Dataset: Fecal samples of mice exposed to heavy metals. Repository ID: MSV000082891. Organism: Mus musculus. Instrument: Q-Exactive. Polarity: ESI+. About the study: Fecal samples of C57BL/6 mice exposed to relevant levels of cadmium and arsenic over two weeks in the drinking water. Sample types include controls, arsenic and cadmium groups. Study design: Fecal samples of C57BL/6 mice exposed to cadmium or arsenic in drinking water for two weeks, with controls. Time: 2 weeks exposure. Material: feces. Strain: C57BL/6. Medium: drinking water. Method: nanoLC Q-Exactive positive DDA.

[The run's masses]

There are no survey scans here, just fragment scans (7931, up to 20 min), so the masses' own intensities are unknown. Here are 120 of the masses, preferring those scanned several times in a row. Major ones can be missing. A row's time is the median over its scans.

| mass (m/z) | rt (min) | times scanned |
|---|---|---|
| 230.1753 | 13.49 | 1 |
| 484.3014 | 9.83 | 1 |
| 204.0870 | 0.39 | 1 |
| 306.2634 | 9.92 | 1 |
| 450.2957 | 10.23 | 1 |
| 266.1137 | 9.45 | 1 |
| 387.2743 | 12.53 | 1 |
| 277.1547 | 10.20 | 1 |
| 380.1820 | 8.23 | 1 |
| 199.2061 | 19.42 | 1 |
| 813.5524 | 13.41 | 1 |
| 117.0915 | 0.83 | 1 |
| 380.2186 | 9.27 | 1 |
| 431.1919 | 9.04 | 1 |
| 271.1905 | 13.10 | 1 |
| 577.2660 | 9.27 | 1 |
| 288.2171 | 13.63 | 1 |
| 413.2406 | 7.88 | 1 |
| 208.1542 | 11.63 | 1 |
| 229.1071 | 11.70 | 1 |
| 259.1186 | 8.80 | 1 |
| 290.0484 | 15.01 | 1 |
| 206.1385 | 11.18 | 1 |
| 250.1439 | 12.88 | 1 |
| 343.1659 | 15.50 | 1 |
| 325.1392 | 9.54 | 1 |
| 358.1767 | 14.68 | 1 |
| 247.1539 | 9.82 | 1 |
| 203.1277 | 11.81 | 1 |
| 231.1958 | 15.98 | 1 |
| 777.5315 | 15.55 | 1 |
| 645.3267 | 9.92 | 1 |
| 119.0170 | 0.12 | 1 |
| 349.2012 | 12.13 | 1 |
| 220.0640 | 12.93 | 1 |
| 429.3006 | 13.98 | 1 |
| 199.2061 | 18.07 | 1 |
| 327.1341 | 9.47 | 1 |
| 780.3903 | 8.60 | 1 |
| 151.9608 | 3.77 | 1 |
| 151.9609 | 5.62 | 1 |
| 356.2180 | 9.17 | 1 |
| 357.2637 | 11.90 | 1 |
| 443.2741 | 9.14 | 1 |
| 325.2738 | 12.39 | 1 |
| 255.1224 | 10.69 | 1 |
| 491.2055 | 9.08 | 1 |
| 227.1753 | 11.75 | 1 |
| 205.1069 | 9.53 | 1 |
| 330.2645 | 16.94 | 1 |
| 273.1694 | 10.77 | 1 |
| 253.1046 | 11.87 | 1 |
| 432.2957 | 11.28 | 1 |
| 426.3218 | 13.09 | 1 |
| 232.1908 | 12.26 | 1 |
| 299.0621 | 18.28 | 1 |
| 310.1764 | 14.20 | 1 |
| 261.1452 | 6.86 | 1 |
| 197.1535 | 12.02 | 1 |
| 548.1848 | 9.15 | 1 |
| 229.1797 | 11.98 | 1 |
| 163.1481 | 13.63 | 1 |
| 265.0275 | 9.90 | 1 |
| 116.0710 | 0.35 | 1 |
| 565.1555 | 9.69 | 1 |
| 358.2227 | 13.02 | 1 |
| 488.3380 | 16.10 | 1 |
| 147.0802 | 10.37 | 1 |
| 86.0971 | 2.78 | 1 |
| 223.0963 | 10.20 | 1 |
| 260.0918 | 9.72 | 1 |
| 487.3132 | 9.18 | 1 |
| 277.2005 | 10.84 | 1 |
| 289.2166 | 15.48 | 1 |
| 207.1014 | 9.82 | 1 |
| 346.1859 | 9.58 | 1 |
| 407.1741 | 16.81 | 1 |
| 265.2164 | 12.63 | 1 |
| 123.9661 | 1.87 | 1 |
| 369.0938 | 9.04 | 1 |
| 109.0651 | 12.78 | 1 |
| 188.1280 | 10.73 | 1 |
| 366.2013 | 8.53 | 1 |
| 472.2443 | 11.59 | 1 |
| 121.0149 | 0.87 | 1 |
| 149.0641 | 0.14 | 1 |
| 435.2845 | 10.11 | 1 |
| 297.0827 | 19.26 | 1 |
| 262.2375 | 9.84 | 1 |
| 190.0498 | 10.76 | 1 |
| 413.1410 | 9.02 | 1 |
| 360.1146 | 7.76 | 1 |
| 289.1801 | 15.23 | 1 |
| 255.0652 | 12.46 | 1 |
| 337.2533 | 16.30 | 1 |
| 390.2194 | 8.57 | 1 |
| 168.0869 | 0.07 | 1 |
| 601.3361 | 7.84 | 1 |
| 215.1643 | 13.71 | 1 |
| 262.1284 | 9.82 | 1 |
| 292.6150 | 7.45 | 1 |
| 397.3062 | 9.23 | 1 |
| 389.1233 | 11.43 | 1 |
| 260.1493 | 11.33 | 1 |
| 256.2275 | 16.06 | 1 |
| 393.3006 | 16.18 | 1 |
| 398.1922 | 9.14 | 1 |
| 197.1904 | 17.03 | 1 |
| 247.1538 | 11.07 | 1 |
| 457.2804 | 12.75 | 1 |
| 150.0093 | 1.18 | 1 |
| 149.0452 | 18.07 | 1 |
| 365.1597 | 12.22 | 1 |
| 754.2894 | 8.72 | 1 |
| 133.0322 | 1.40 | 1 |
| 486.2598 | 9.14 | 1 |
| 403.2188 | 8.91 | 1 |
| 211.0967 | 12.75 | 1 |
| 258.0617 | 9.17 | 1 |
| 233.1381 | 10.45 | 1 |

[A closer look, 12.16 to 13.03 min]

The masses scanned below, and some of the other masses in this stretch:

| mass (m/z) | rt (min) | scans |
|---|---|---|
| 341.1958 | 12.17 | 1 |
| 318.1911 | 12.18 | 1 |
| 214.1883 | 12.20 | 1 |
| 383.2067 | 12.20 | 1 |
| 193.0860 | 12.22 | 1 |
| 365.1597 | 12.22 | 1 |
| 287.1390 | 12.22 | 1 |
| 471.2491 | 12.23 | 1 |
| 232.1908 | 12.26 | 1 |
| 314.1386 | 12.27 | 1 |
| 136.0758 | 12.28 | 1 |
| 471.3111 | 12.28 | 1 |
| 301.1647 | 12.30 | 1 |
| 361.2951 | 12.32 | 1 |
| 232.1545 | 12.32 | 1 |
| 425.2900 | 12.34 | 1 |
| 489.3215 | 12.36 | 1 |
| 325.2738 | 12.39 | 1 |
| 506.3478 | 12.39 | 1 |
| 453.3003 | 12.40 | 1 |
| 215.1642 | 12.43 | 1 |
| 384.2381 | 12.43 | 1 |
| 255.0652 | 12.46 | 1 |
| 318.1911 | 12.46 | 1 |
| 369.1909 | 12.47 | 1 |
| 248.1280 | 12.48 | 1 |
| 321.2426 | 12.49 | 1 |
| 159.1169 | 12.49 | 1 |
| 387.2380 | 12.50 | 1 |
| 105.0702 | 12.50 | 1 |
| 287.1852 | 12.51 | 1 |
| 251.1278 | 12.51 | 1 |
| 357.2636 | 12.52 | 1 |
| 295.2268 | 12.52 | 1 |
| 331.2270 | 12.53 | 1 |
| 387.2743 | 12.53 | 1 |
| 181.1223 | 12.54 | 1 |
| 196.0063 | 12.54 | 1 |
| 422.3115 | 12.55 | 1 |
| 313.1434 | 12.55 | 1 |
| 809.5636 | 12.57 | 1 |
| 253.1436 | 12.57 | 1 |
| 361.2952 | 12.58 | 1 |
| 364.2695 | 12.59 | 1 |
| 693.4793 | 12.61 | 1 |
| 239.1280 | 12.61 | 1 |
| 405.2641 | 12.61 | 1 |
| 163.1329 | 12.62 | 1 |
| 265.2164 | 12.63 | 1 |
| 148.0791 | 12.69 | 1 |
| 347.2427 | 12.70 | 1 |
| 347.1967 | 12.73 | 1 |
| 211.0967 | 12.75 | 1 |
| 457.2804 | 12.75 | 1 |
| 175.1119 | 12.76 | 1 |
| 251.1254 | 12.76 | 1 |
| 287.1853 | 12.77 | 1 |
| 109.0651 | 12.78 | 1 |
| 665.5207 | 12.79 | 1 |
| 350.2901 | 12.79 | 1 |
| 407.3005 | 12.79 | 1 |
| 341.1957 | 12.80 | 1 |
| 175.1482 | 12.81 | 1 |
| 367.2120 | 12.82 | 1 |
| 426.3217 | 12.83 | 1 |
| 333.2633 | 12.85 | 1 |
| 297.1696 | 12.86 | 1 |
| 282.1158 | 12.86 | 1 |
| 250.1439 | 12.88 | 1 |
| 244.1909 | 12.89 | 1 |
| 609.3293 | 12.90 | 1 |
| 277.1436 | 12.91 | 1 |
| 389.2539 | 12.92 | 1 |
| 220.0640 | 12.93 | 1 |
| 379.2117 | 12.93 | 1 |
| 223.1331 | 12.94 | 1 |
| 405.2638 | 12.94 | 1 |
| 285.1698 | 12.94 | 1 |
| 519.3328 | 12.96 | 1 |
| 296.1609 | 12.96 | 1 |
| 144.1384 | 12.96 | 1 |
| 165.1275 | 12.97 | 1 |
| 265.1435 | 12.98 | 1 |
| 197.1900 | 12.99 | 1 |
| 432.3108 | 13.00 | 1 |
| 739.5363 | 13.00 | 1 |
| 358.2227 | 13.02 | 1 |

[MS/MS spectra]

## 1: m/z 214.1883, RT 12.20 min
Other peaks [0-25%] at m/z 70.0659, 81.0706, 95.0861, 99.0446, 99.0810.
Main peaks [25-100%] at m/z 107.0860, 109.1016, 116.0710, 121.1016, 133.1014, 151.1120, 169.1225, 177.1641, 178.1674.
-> Neutral losses: 2 H2O to 178.1674.

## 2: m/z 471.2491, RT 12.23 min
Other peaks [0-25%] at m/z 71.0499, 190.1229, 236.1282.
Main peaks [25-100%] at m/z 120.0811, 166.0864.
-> Ion formula C26H35N2O6+; adduct and structure open. Confidence 1.00. Likely class: Carboxylic acids and derivatives.
Fragment ions:
  120.0811 C8H10N+
  166.0864 C9H12NO2+
  190.1229 C12H16NO+
  236.1282 C13H18NO3+

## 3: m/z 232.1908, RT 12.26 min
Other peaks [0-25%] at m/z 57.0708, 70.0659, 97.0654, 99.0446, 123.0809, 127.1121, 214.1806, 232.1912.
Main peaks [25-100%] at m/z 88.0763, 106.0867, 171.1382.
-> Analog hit: Lauryl diethanolamide | CCCCCCCCCCCC(=O)N(CCO)CCO | [M+H]+ | delta -56.0626 | -C4H8. So [M+H]+ of C12H25NO3. Reads as C4H8 fewer (shorter chain). The link is tentative.
Fragment ions:
  57.0708 C4H9+
  70.0659 C4H8N+
  88.0763 C4H10NO+
  106.0867 C4H12NO2+
  171.1382 C10H19O2+ loss of C2H7NO
  214.1806 C12H24NO2+ loss of H2O
  232.1912 C12H26NO3+ precursor

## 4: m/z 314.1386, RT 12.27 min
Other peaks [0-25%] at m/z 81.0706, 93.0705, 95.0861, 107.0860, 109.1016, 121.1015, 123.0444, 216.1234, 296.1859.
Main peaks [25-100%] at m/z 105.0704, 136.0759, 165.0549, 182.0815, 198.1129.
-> Ion C18H20NO4+, likely [M+H]+ of C18H19NO4; structure open. Confidence 0.99. Likely class: Carboxylic acids and derivatives.
Fragment ions:
  81.0706 C6H9+
  93.0705 C7H9+
  95.0861 C7H11+
  105.0704 C8H9+
  107.0860 C8H11+
  109.1016 C8H13+
  121.1015 C9H13+
  123.0444 C7H7O2+
  136.0759 C8H10NO+
  165.0549 C9H9O3+
  182.0815 C9H12NO3+
  198.1129 C10H16NO3+

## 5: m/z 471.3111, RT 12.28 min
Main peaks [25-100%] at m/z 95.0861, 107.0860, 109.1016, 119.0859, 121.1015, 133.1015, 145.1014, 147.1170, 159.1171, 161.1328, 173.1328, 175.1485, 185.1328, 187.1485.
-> Level 4: C29H43O5+.
Fragment ions:
  95.0861 C7H11+
  107.0860 C8H11+
  109.1016 C8H13+
  119.0859 C9H11+
  121.1015 C9H13+
  133.1015 C10H13+
  145.1014 C11H13+
  147.1170 C11H15+
  159.1171 C12H15+
  161.1328 C12H17+
  173.1328 C13H17+
  175.1485 C13H19+
  185.1328 C14H17+
  187.1485 C14H19+

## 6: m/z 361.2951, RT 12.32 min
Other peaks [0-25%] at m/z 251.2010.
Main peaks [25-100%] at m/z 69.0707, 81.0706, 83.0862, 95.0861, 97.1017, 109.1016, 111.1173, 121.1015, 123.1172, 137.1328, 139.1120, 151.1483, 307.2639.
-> Level 3: related to the [M+H]+ ion of 13,14-dihydro Prostaglandin F1-alpha, CCCCCC(O)CCC1C(O)CC(O)C1CCCCCCC(=O)O, with +H2 (+2.0157 Da). Ion C20H41O5+, neutral C20H40O5. The link is tentative.
Fragment ions:
  69.0707 C5H9+
  81.0706 C6H9+
  83.0862 C6H11+
  95.0861 C7H11+
  97.1017 C7H13+
  109.1016 C8H13+
  111.1173 C8H15+
  121.1015 C9H13+
  123.1172 C9H15+
  137.1328 C10H17+
  151.1483 C11H19+
  307.2639 C20H35O2+ loss of 3 H2O

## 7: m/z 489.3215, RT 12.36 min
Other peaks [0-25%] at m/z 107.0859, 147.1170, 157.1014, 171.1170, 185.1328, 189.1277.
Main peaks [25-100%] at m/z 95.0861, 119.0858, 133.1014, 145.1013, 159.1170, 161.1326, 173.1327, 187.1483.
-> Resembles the [M+H]+ spectrum of a known compound (CC1CCC2(C(=O)O)CCC3(C)C(=CCC4C5(C)C(O)C(O)C(O)C(C)(C)C5CCC43C)C2C1(C)O, m/z 505.3524); the precursor differs by -CH4. Likely C29H44O6, observed as [M+H]+. Treat the relationship as a lead only.
Fragment ions:
  95.0861 C7H11+
  107.0859 C8H11+
  119.0858 C9H11+
  133.1014 C10H13+
  145.1013 C11H13+
  147.1170 C11H15+
  157.1014 C12H13+
  159.1170 C12H15+
  161.1326 C12H17+
  171.1170 C13H15+
  173.1327 C13H17+
  185.1328 C14H17+
  187.1483 C14H19+
  189.1277 C13H17O+

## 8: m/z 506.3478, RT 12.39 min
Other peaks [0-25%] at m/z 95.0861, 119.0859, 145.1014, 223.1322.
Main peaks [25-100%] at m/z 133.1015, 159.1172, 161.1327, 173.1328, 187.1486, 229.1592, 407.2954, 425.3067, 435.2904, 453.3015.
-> Ion C29H48NO6+, likely [M+NH4]+ of C29H44O6; structure open. Confidence 0.95.
Fragment ions:
  95.0861 C7H11+
  119.0859 C9H11+
  133.1015 C10H13+
  145.1014 C11H13+
  159.1172 C12H15+
  161.1327 C12H17+
  173.1328 C13H17+
  187.1486 C14H19+
  229.1592 C16H21O+
  407.2954 C28H39O2+
  425.3067 C28H41O3+
  435.2904 C29H39O3+
  453.3015 C29H41O4+ loss of 2 H2O + NH3
Chance of each structure for C29H44O6 [M+NH4]+:
  CC1(C)CCC2(C(=O)O)CCC3=C(CCC4C3(C)CCC3C4(C)CC(O)C(O)C3(C)C(=O)O)C2C1, p=0.14
  other, p=0.86

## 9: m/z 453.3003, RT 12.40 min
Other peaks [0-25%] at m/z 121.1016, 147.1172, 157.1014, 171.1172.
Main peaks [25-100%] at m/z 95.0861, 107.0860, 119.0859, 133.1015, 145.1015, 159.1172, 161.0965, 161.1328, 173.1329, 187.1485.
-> Appears at about the same time as scan 8, and the two masses fit one molecule, C29H44O6, as [M+NH4]+ there and [M+H-2H2O]+ here. That would make the ion C29H41O4+.
Fragment ions:
  95.0861 C7H11+
  107.0860 C8H11+
  119.0859 C9H11+
  121.1016 C9H13+
  133.1015 C10H13+
  145.1015 C11H13+
  147.1172 C11H15+
  157.1014 C12H13+
  159.1172 C12H15+
  161.0965 C11H13O+
  161.1328 C12H17+
  171.1172 C13H15+
  173.1329 C13H17+
  187.1485 C14H19+

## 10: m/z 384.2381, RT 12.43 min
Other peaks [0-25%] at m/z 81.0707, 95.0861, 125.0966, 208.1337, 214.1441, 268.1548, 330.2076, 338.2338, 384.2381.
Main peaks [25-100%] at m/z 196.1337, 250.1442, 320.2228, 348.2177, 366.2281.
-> Ion formula C20H34NO6+; adduct and structure open. Confidence 1.00.
Fragment ions:
  81.0707 C6H9+
  95.0861 C7H11+
  125.0966 C8H13O+
  196.1337 C11H18NO2+
  208.1337 C12H18NO2+
  214.1441 C11H20NO3+
  250.1442 C14H20NO3+
  268.1548 C14H22NO4+
  320.2228 C19H30NO3+ loss of CH2O2 + H2O
  330.2076 C20H28NO3+ loss of 3 H2O
  338.2338 C19H32NO4+ loss of CH2O2
  348.2177 C20H30NO4+ loss of 2 H2O
  366.2281 C20H32NO5+ loss of H2O
  384.2381 C20H34NO6+ precursor

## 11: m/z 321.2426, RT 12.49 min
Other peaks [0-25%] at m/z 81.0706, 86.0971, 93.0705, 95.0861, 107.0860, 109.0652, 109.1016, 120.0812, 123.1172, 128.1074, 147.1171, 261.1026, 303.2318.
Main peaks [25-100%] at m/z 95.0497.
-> Neutral losses: H2O to 303.2318. Low-mass fragments fit 147.1171 C11H15+, 123.1172 C9H15+, 120.0812 C8H10N+, 109.1016 C8H13+, 107.0860 C8H11+, 95.0861 C7H11+, 95.0497 C6H7O+, 93.0705 C7H9+, 86.0971 C5H12N+, 81.0706 C6H9+.

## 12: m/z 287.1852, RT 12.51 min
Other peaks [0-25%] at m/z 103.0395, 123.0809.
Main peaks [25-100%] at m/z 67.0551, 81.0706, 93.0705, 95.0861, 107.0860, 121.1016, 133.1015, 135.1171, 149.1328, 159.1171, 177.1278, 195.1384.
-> Ion formula C15H27O5+; adduct and structure open. Confidence 0.97.
Fragment ions:
  67.0551 C5H7+
  81.0706 C6H9+
  93.0705 C7H9+
  95.0861 C7H11+
  103.0395 C4H7O3+
  107.0860 C8H11+
  121.1016 C9H13+
  123.0809 C8H11O+
  133.1015 C10H13+
  135.1171 C10H15+
  149.1328 C11H17+
  159.1171 C12H15+
  177.1278 C12H17O+
  195.1384 C12H19O2+ loss of C3H8O3

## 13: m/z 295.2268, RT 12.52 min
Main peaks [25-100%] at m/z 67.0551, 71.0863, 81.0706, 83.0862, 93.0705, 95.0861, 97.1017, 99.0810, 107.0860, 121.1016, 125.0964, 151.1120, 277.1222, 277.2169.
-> [M+H]+ of C18H30O3. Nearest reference: FA 18:3;O; the fit is partial. Compound class: fatty acid.
Fragment ions:
  67.0551 C5H7+
  71.0863 C5H11+
  81.0706 C6H9+
  83.0862 C6H11+
  93.0705 C7H9+
  95.0861 C7H11+
  97.1017 C7H13+
  99.0810 C6H11O+
  107.0860 C8H11+
  121.1016 C9H13+
  125.0964 C8H13O+
  151.1120 C10H15O+
  277.2169 C18H29O2+ loss of H2O

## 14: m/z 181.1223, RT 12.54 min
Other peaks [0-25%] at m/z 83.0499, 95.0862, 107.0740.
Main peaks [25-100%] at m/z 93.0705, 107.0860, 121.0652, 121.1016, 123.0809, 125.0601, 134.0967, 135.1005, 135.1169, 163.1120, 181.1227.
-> Ion formula C11H17O2+; adduct and structure open. Confidence 1.00.
Fragment ions:
  83.0499 C5H7O+ loss of C6H10O
  93.0705 C7H9+ loss of C4H8O2
  95.0862 C7H11+ loss of C4H6O2
  107.0860 C8H11+ loss of C3H6O2
  121.0652 C8H9O+ loss of C3H8O
  121.1016 C9H13+ loss of C2H4O2
  123.0809 C8H11O+ loss of C3H6O
  125.0601 C7H9O2+ loss of C4H8
  135.1169 C10H15+ loss of CH2O2
  163.1120 C11H15O+ loss of H2O
  181.1227 C11H17O2+ precursor

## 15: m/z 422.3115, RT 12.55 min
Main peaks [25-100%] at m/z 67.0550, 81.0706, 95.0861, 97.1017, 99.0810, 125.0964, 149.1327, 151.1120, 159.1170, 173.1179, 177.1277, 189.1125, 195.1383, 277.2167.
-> Probably MG 18:1;O3, C21H40O7, as [M+NH4]+. Confidence 0.83.
Fragment ions:
  67.0550 C5H7+
  81.0706 C6H9+
  95.0861 C7H11+
  97.1017 C7H13+
  99.0810 C6H11O+
  125.0964 C8H13O+
  149.1327 C11H17+
  151.1120 C10H15O+
  159.1170 C12H15+
  173.1179 C9H17O3+
  177.1277 C12H17O+
  189.1125 C9H17O4+
  195.1383 C12H19O2+
  277.2167 C18H29O2+

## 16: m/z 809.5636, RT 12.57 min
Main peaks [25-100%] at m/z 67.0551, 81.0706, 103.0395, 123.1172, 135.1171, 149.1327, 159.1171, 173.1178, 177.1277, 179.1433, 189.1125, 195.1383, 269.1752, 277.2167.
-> Appears at about the same time as scan 15, and together they fit one molecule, C21H40O7, as [M+NH4]+ there and [2M+H]+ here. Probably MG 18:1;O3, C21H40O7, as [2M+H]+. This ion alone may not settle the call. Confidence 0.73.
Fragment ions:
  67.0551 C5H7+
  81.0706 C6H9+
  103.0395 C4H7O3+
  123.1172 C9H15+
  135.1171 C10H15+
  149.1327 C11H17+
  159.1171 C12H15+
  173.1178 C9H17O3+
  177.1277 C12H17O+
  179.1433 C12H19O+
  189.1125 C9H17O4+
  195.1383 C12H19O2+
  269.1752 C15H25O4+
  277.2167 C18H29O2+

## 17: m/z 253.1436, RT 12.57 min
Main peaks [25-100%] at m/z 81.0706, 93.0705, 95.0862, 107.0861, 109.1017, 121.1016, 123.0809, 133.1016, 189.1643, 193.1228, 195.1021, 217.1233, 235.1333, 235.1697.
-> Ion formula C14H21O4+; adduct and structure open. Confidence 0.99.
Fragment ions:
  81.0706 C6H9+
  93.0705 C7H9+
  95.0862 C7H11+
  107.0861 C8H11+
  109.1017 C8H13+
  121.1016 C9H13+
  123.0809 C8H11O+
  133.1016 C10H13+
  193.1228 C12H17O2+ loss of C2H4O2
  195.1021 C11H15O3+ loss of C3H6O
  217.1233 C14H17O2+ loss of 2 H2O
  235.1333 C14H19O3+ loss of H2O

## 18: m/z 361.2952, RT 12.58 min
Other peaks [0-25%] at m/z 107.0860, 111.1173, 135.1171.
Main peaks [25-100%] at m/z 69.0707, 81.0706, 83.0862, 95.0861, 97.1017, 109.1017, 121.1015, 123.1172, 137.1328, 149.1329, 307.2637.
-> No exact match. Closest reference: 13,14-dihydro Prostaglandin F1-alpha, CCCCCC(O)CCC1C(O)CC(O)C1CCCCCCC(=O)O ([M+H]+ 359.2792), shifted by +2.0157 (+H2). So [M+H]+ of C20H40O5. The link is tentative.
Fragment ions:
  69.0707 C5H9+
  81.0706 C6H9+
  83.0862 C6H11+
  95.0861 C7H11+
  97.1017 C7H13+
  107.0860 C8H11+
  109.1017 C8H13+
  111.1173 C8H15+
  121.1015 C9H13+
  123.1172 C9H15+
  135.1171 C10H15+
  137.1328 C10H17+
  149.1329 C11H17+
  307.2637 C20H35O2+ loss of 3 H2O

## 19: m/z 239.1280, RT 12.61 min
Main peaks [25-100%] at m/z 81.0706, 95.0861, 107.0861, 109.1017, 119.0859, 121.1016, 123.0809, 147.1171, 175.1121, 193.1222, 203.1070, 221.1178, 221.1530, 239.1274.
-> Ion formula C13H19O4+; adduct and structure open. Confidence 1.00.
Fragment ions:
  81.0706 C6H9+
  95.0861 C7H11+
  107.0861 C8H11+
  109.1017 C8H13+
  119.0859 C9H11+
  121.1016 C9H13+
  123.0809 C8H11O+
  147.1171 C11H15+ loss of C2H4O4
  175.1121 C12H15O+ loss of CH2O2 + H2O
  193.1222 C12H17O2+ loss of CH2O2
  203.1070 C13H15O2+ loss of 2 H2O
  221.1178 C13H17O3+ loss of H2O
  239.1274 C13H19O4+ precursor

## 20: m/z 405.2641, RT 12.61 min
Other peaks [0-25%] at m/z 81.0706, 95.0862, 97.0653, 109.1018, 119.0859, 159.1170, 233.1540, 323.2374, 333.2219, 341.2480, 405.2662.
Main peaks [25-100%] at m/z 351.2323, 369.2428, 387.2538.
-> Ion formula C24H37O5+; adduct and structure open. Confidence 1.00. Likely class: Steroids and steroid derivatives.
Fragment ions:
  81.0706 C6H9+
  95.0862 C7H11+
  97.0653 C6H9O+
  109.1018 C8H13+
  119.0859 C9H11+
  159.1170 C12H15+
  233.1540 C15H21O2+
  323.2374 C23H31O+
  333.2219 C24H29O+
  341.2480 C23H33O2+ loss of CH2O2 + H2O
  351.2323 C24H31O2+ loss of 3 H2O
  369.2428 C24H33O3+ loss of 2 H2O
  387.2538 C24H35O4+ loss of H2O
  405.2662 C24H37O5+ precursor

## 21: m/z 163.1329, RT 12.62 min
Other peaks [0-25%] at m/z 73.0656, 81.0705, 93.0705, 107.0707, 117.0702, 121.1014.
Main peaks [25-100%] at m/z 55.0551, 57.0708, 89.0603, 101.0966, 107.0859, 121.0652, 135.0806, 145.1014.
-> Ion C8H19O3+, likely [M+H]+ of C8H18O3; structure open. Confidence 0.90.
Fragment ions:
  55.0551 C4H7+
  57.0708 C4H9+
  73.0656 C4H9O+ loss of C4H10O2
  81.0705 C6H9+
  89.0603 C4H9O2+ loss of C4H10O
  93.0705 C7H9+
  101.0966 C6H13O+ loss of C2H6O2
  107.0707 C4H11O3+ loss of C4H8
Chance of each structure for C8H18O3 [M+H]+:
  CC(O)CCOCCC(C)O, p=0.10
  1-methoxy-3-[(2-methylpropan-2-yl)oxy]propan-2-ol, COCC(O)COC(C)(C)C, p=0.04
  other, p=0.86

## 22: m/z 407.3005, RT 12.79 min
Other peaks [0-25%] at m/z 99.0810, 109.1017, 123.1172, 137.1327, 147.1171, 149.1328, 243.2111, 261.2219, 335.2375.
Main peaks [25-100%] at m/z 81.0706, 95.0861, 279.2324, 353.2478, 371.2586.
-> Ion C21H43O7+, likely [M+H]+ of C21H42O7; structure open. A better scan would help confirm this. Confidence 0.71.
Fragment ions:
  81.0706 C6H9+
  95.0861 C7H11+
  99.0810 C6H11O+
  109.1017 C8H13+
  123.1172 C9H15+
  137.1327 C10H17+
  147.1171 C11H15+
  149.1328 C11H17+
  243.2111 C18H27+
  261.2219 C18H29O+
  279.2324 C18H31O2+

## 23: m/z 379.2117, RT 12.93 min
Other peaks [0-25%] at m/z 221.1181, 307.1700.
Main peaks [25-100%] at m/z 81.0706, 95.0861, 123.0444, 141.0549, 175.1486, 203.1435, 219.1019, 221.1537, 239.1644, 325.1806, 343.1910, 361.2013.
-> Ion C21H31O6+, likely [M+H]+ of C21H30O6; structure open. Confidence 0.86.
Fragment ions:
  81.0706 C6H9+
  95.0861 C7H11+
  123.0444 C7H7O2+
  141.0549 C7H9O3+
  175.1486 C13H19+
  203.1435 C14H19O+
  219.1019 C13H15O3+
  221.1181 C13H17O3+
  221.1537 C14H21O2+
  239.1644 C14H23O3+
  307.1700 C21H23O2+
  325.1806 C21H25O3+ loss of 3 H2O
  343.1910 C21H27O4+ loss of 2 H2O
  361.2013 C21H29O5+ loss of H2O
Chance of each structure for C21H30O6 [M+H]+:
  Bicycloalternarene E, CC(=CCCC1(C)OC2=C(CC1O)C(=O)C(O)CC2)CCC=C(C)C(=O)O, p=0.08
  Bicycloalternarene F, CC(=CCCC1(C)OC2=C(CC1O)C(=O)CCC2O)CCC=C(C)C(=O)O, p=0.05
  other, p=0.87

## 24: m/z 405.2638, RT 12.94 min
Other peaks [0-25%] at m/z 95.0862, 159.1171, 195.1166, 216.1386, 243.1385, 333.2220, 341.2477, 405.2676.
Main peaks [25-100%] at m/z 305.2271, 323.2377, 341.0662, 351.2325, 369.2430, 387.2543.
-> Formula C24H36O5, ion [M+H]+. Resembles 3a-7,12-diketo-cholanic-acid (CC(CCC(=O)O)C1CCC2C3C(=O)CC4CC(O)CCC4(C)C3CC(=O)C12C) but not peak for peak; possibly an isomer. Belongs to Lipids and lipid-like molecules / Steroids and steroid derivatives.
Fragment ions:
  95.0862 C7H11+
  159.1171 C12H15+
  195.1166 C15H15+
  243.1385 C16H19O2+
  305.2271 C23H29+
  323.2377 C23H31O+
  333.2220 C24H29O+
  341.2477 C23H33O2+ loss of CH2O2 + H2O
  351.2325 C24H31O2+ loss of 3 H2O
  369.2430 C24H33O3+ loss of 2 H2O
  387.2543 C24H35O4+ loss of H2O
  405.2676 C24H37O5+ precursor

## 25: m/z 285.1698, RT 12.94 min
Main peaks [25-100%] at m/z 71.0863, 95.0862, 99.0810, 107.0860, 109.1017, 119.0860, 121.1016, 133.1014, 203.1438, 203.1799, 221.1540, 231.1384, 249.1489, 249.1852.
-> Ion formula C15H25O5+; adduct and structure open. This ion alone may not settle the call. Confidence 0.97.
Fragment ions:
  71.0863 C5H11+
  95.0862 C7H11+
  99.0810 C6H11O+
  107.0860 C8H11+
  109.1017 C8H13+
  119.0860 C9H11+
  121.1016 C9H13+
  133.1014 C10H13+
  203.1438 C14H19O+
  221.1540 C14H21O2+ loss of CH2O2 + H2O
  231.1384 C15H19O2+ loss of 3 H2O
  249.1489 C15H21O3+ loss of 2 H2O

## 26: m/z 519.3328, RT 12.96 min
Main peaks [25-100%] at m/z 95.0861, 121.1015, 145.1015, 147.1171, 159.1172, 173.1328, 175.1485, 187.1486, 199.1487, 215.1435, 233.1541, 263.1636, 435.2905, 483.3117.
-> Tentative composition C30H47O7+. Confidence 0.88.
Fragment ions:
  95.0861 C7H11+
  121.1015 C9H13+
  145.1015 C11H13+
  147.1171 C11H15+
  159.1172 C12H15+
  173.1328 C13H17+
  175.1485 C13H19+
  187.1486 C14H19+
  199.1487 C15H19+
  215.1435 C15H19O+
  233.1541 C15H21O2+
  435.2905 C29H39O3+
  483.3117 C30H43O5+ loss of 2 H2O

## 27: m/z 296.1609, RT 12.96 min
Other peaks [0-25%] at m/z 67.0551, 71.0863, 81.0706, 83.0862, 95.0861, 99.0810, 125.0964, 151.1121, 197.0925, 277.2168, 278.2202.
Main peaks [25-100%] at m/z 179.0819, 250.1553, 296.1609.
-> Ion C14H22N3O4+, likely [M+H]+ of C14H21N3O4; structure open. Confidence 0.86. Likely class: Carboxylic acids and derivatives.
Fragment ions:
  67.0551 C5H7+
  71.0863 C5H11+
  81.0706 C6H9+
  83.0862 C6H11+
  95.0861 C7H11+
  99.0810 C6H11O+
  125.0964 C8H13O+
  151.1121 C10H15O+
  179.0819 C9H11N2O2+
  197.0925 C9H13N2O3+ loss of C5H9NO
  250.1553 C13H20N3O2+ loss of CH2O2
  296.1609 C14H22N3O4+ precursor

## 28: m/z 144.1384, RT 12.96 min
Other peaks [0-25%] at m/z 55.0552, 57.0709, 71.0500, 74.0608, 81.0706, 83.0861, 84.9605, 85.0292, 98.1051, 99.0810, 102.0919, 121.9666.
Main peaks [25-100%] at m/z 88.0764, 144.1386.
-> Ion C8H18NO+, likely [M+H]+ of C8H17NO; structure open. Confidence 0.95.
Fragment ions:
  55.0552 C4H7+ loss of C4H11NO
  57.0709 C4H9+ loss of C4H9NO
  71.0500 C4H7O+ loss of C4H11N
  74.0608 C3H8NO+ loss of C5H10
  81.0706 C6H9+
  83.0861 C6H11+ loss of C2H7NO
  88.0764 C4H10NO+ loss of C4H8
  99.0810 C6H11O+ loss of C2H7N
  102.0919 C5H12NO+ loss of C3H6
  144.1386 C8H18NO+ precursor
Chance of each structure for C8H17NO [M+H]+:
  Octanamide, CCCCCCCC(N)=O, p=0.38
  other, p=0.62

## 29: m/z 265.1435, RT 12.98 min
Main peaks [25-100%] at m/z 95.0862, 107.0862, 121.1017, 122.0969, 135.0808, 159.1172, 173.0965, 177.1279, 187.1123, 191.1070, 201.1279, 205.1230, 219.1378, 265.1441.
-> Ion formula C15H21O4+; adduct and structure open. Confidence 1.00.
Fragment ions:
  95.0862 C7H11+
  107.0862 C8H11+
  121.1017 C9H13+
  135.0808 C9H11O+
  159.1172 C12H15+
  173.0965 C12H13O+ loss of C3H8O3
  177.1279 C12H17O+ loss of C3H4O3
  187.1123 C13H15O+ loss of C2H6O3
  191.1070 C12H15O2+ loss of C3H6O2
  201.1279 C14H17O+ loss of CH2O2 + H2O
  205.1230 C13H17O2+ loss of C2H4O2
  219.1378 C14H19O2+ loss of CH2O2
  265.1441 C15H21O4+ precursor

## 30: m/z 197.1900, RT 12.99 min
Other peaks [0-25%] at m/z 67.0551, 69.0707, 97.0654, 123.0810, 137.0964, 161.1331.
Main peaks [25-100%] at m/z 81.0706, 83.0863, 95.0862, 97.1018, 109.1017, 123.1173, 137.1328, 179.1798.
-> Ion C13H25O+, likely [M+H]+ of C13H24O; structure open. Confidence 0.96.
Fragment ions:
  67.0551 C5H7+
  69.0707 C5H9+
  81.0706 C6H9+
  83.0863 C6H11+
  95.0862 C7H11+
  97.0654 C6H9O+
  97.1018 C7H13+
  109.1017 C8H13+ loss of C5H12O
  123.1173 C9H15+ loss of C4H10O
  137.1328 C10H17+ loss of C3H8O
  179.1798 C13H23+ loss of H2O
Chance of each structure for C13H24O [M+H]+:
  4-(2,6,6-Trimethyl-1-cyclohexenyl)-2-butanol, CC1=C(CCC(C)O)C(C)(C)CCC1, p=0.10
  2,6-dimethyl-2-(4-methylpent-4-enyl)oxane, C=C(C)CCCC1(C)CCCC(C)O1, p=0.06
  other, p=0.84

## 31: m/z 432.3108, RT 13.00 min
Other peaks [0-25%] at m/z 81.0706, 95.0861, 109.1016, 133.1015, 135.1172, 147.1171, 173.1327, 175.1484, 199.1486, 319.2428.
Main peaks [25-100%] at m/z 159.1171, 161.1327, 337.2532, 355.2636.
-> Ion formula C26H42NO4+; adduct and structure open. Confidence 0.97. Likely class: Steroids and steroid derivatives.
Fragment ions:
  81.0706 C6H9+
  95.0861 C7H11+
  109.1016 C8H13+
  133.1015 C10H13+
  135.1172 C10H15+
  147.1171 C11H15+
  159.1171 C12H15+
  161.1327 C12H17+
  173.1327 C13H17+
  175.1484 C13H19+
  199.1486 C15H19+
  319.2428 C24H31+
  337.2532 C24H33O+
  355.2636 C24H35O2+ loss of C2H7NO2

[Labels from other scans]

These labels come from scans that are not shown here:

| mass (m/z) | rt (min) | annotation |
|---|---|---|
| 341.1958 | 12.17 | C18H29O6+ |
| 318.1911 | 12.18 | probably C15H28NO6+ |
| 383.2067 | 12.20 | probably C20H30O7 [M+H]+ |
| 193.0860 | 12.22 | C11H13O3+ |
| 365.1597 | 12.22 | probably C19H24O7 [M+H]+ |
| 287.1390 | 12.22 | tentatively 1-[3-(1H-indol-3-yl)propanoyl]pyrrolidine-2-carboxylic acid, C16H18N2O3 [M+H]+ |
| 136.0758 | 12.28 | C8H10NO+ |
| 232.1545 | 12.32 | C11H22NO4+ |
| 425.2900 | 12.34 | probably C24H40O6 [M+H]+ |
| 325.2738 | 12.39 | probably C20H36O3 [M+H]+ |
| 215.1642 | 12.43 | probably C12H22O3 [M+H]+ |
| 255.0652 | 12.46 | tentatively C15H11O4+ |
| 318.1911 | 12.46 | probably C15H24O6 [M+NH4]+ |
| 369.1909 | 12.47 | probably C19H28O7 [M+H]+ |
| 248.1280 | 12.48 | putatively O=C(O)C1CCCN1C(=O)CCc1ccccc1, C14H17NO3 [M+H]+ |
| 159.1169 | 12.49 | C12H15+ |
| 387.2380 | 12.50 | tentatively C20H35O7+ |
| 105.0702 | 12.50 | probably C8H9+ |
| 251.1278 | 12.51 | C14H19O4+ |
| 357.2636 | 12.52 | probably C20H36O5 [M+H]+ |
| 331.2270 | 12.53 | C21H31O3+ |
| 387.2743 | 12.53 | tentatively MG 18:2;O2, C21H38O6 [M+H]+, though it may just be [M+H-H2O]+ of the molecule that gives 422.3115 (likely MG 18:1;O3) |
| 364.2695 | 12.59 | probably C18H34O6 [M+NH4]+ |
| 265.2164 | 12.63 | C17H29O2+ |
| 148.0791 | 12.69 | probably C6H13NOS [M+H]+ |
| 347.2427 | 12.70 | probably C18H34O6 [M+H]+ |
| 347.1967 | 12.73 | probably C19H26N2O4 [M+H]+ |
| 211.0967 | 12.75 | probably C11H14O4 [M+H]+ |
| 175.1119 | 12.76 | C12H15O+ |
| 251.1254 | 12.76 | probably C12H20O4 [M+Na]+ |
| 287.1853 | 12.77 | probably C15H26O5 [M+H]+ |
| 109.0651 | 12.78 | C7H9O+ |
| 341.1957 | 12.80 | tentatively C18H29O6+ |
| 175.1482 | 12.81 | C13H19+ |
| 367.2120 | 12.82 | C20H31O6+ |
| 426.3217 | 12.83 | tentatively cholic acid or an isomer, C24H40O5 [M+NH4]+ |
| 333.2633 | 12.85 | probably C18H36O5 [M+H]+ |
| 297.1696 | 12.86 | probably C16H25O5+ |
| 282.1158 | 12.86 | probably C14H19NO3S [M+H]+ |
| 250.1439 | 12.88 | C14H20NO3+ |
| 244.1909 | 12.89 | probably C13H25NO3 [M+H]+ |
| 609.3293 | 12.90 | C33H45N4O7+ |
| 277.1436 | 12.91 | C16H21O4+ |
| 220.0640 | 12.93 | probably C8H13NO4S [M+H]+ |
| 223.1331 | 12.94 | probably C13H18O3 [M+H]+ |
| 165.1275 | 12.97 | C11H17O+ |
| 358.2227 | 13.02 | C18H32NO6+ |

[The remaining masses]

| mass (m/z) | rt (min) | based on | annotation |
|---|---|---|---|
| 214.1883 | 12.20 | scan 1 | unassigned |
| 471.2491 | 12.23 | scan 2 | C26H35N2O6+ |
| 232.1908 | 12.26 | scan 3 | probably C12H25NO3 [M+H]+ |
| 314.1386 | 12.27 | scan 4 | probably C18H19NO4 [M+H]+ |
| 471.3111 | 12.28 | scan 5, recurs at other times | C29H43O5+ (perhaps background, or a peak's tail) |
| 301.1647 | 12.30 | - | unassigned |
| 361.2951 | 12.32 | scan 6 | probably C20H40O5 [M+H]+ |
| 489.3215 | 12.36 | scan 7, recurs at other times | probably C29H44O6 [M+H]+ (perhaps background, or a peak's tail) |
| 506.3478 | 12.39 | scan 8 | probably C29H44O6 [M+NH4]+ |
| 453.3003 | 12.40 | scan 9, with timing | probably [M+H-2H2O]+ of the molecule that gives 506.3478 (C29H44O6) |
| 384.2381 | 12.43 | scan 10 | C20H34NO6+ |
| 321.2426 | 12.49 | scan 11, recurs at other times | unassigned (perhaps background, or a peak's tail) |
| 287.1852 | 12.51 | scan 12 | C15H27O5+ |
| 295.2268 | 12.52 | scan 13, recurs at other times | tentatively FA 18:3;O or an isomer, C18H30O3 [M+H]+ (perhaps background, or a peak's tail) |
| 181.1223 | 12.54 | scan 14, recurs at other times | C11H17O2+ (perhaps background, or a peak's tail) |
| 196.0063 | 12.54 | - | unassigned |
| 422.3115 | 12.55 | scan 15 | likely MG 18:1;O3, C21H40O7 [M+NH4]+ |
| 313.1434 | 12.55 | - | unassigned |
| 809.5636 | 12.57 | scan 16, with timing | probably [2M+H]+ of the molecule that gives 422.3115 (likely MG 18:1;O3) |
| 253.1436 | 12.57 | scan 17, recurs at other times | C14H21O4+ (perhaps background, or a peak's tail) |
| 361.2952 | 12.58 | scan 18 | probably C20H40O5 [M+H]+ |
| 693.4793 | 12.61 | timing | probably [2M+H]+ of the molecule that gives 364.2695 (C18H34O6) |
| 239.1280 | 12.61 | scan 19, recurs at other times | C13H19O4+ (perhaps background, or a peak's tail) |
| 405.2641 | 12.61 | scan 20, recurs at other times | C24H37O5+ (perhaps background, or a peak's tail) |
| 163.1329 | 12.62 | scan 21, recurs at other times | probably C8H18O3 [M+H]+ (perhaps background, or a peak's tail) |
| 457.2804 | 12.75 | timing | probably [2M+H]+ of the molecule that gives 251.1254 (C12H20O4) |
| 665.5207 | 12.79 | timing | probably [2M+H]+ of the molecule that gives 333.2633 (C18H36O5) |
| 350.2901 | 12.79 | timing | probably [M+NH4]+ of the molecule that gives 333.2633 (C18H36O5) |
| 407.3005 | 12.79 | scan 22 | probably C21H42O7 [M+H]+ |
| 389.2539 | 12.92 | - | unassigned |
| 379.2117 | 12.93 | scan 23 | probably C21H30O6 [M+H]+ |
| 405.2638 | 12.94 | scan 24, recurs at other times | tentatively 3a-7,12-diketo-cholanic-acid or an isomer, C24H36O5 [M+H]+ (perhaps background, or a peak's tail) |
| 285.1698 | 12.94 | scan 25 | probably C15H25O5+ |
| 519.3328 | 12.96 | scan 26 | tentatively C30H47O7+ |
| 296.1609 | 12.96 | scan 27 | probably C14H21N3O4 [M+H]+ |
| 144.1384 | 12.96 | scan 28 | probably C8H17NO [M+H]+ |
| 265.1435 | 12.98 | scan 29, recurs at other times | C15H21O4+ (perhaps background, or a peak's tail) |
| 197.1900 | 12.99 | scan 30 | probably C13H24O [M+H]+ |
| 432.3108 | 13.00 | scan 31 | C26H42NO4+ |
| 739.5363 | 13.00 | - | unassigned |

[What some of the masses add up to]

- At 12.39 min, 2 masses probably come from one molecule, C29H44O6: 506.3478 [M+NH4]+ and 453.3003 [M+H-2H2O]+.
- At 12.55 min, 2 masses probably come from one molecule, likely MG 18:1;O3 (C21H40O7): 422.3115 [M+NH4]+ and 809.5636 [2M+H]+.
- At 12.59 min, 2 masses probably come from one molecule, C18H34O6: 364.2695 [M+NH4]+ and 693.4793 [2M+H]+.
- At 12.76 min, 2 masses probably come from one molecule, C12H20O4: 251.1254 [M+Na]+ and 457.2804 [2M+H]+.
- At 12.85 min, 3 masses probably come from one molecule, C18H36O5: 333.2633 [M+H]+, 350.2901 [M+NH4]+ and 665.5207 [2M+H]+.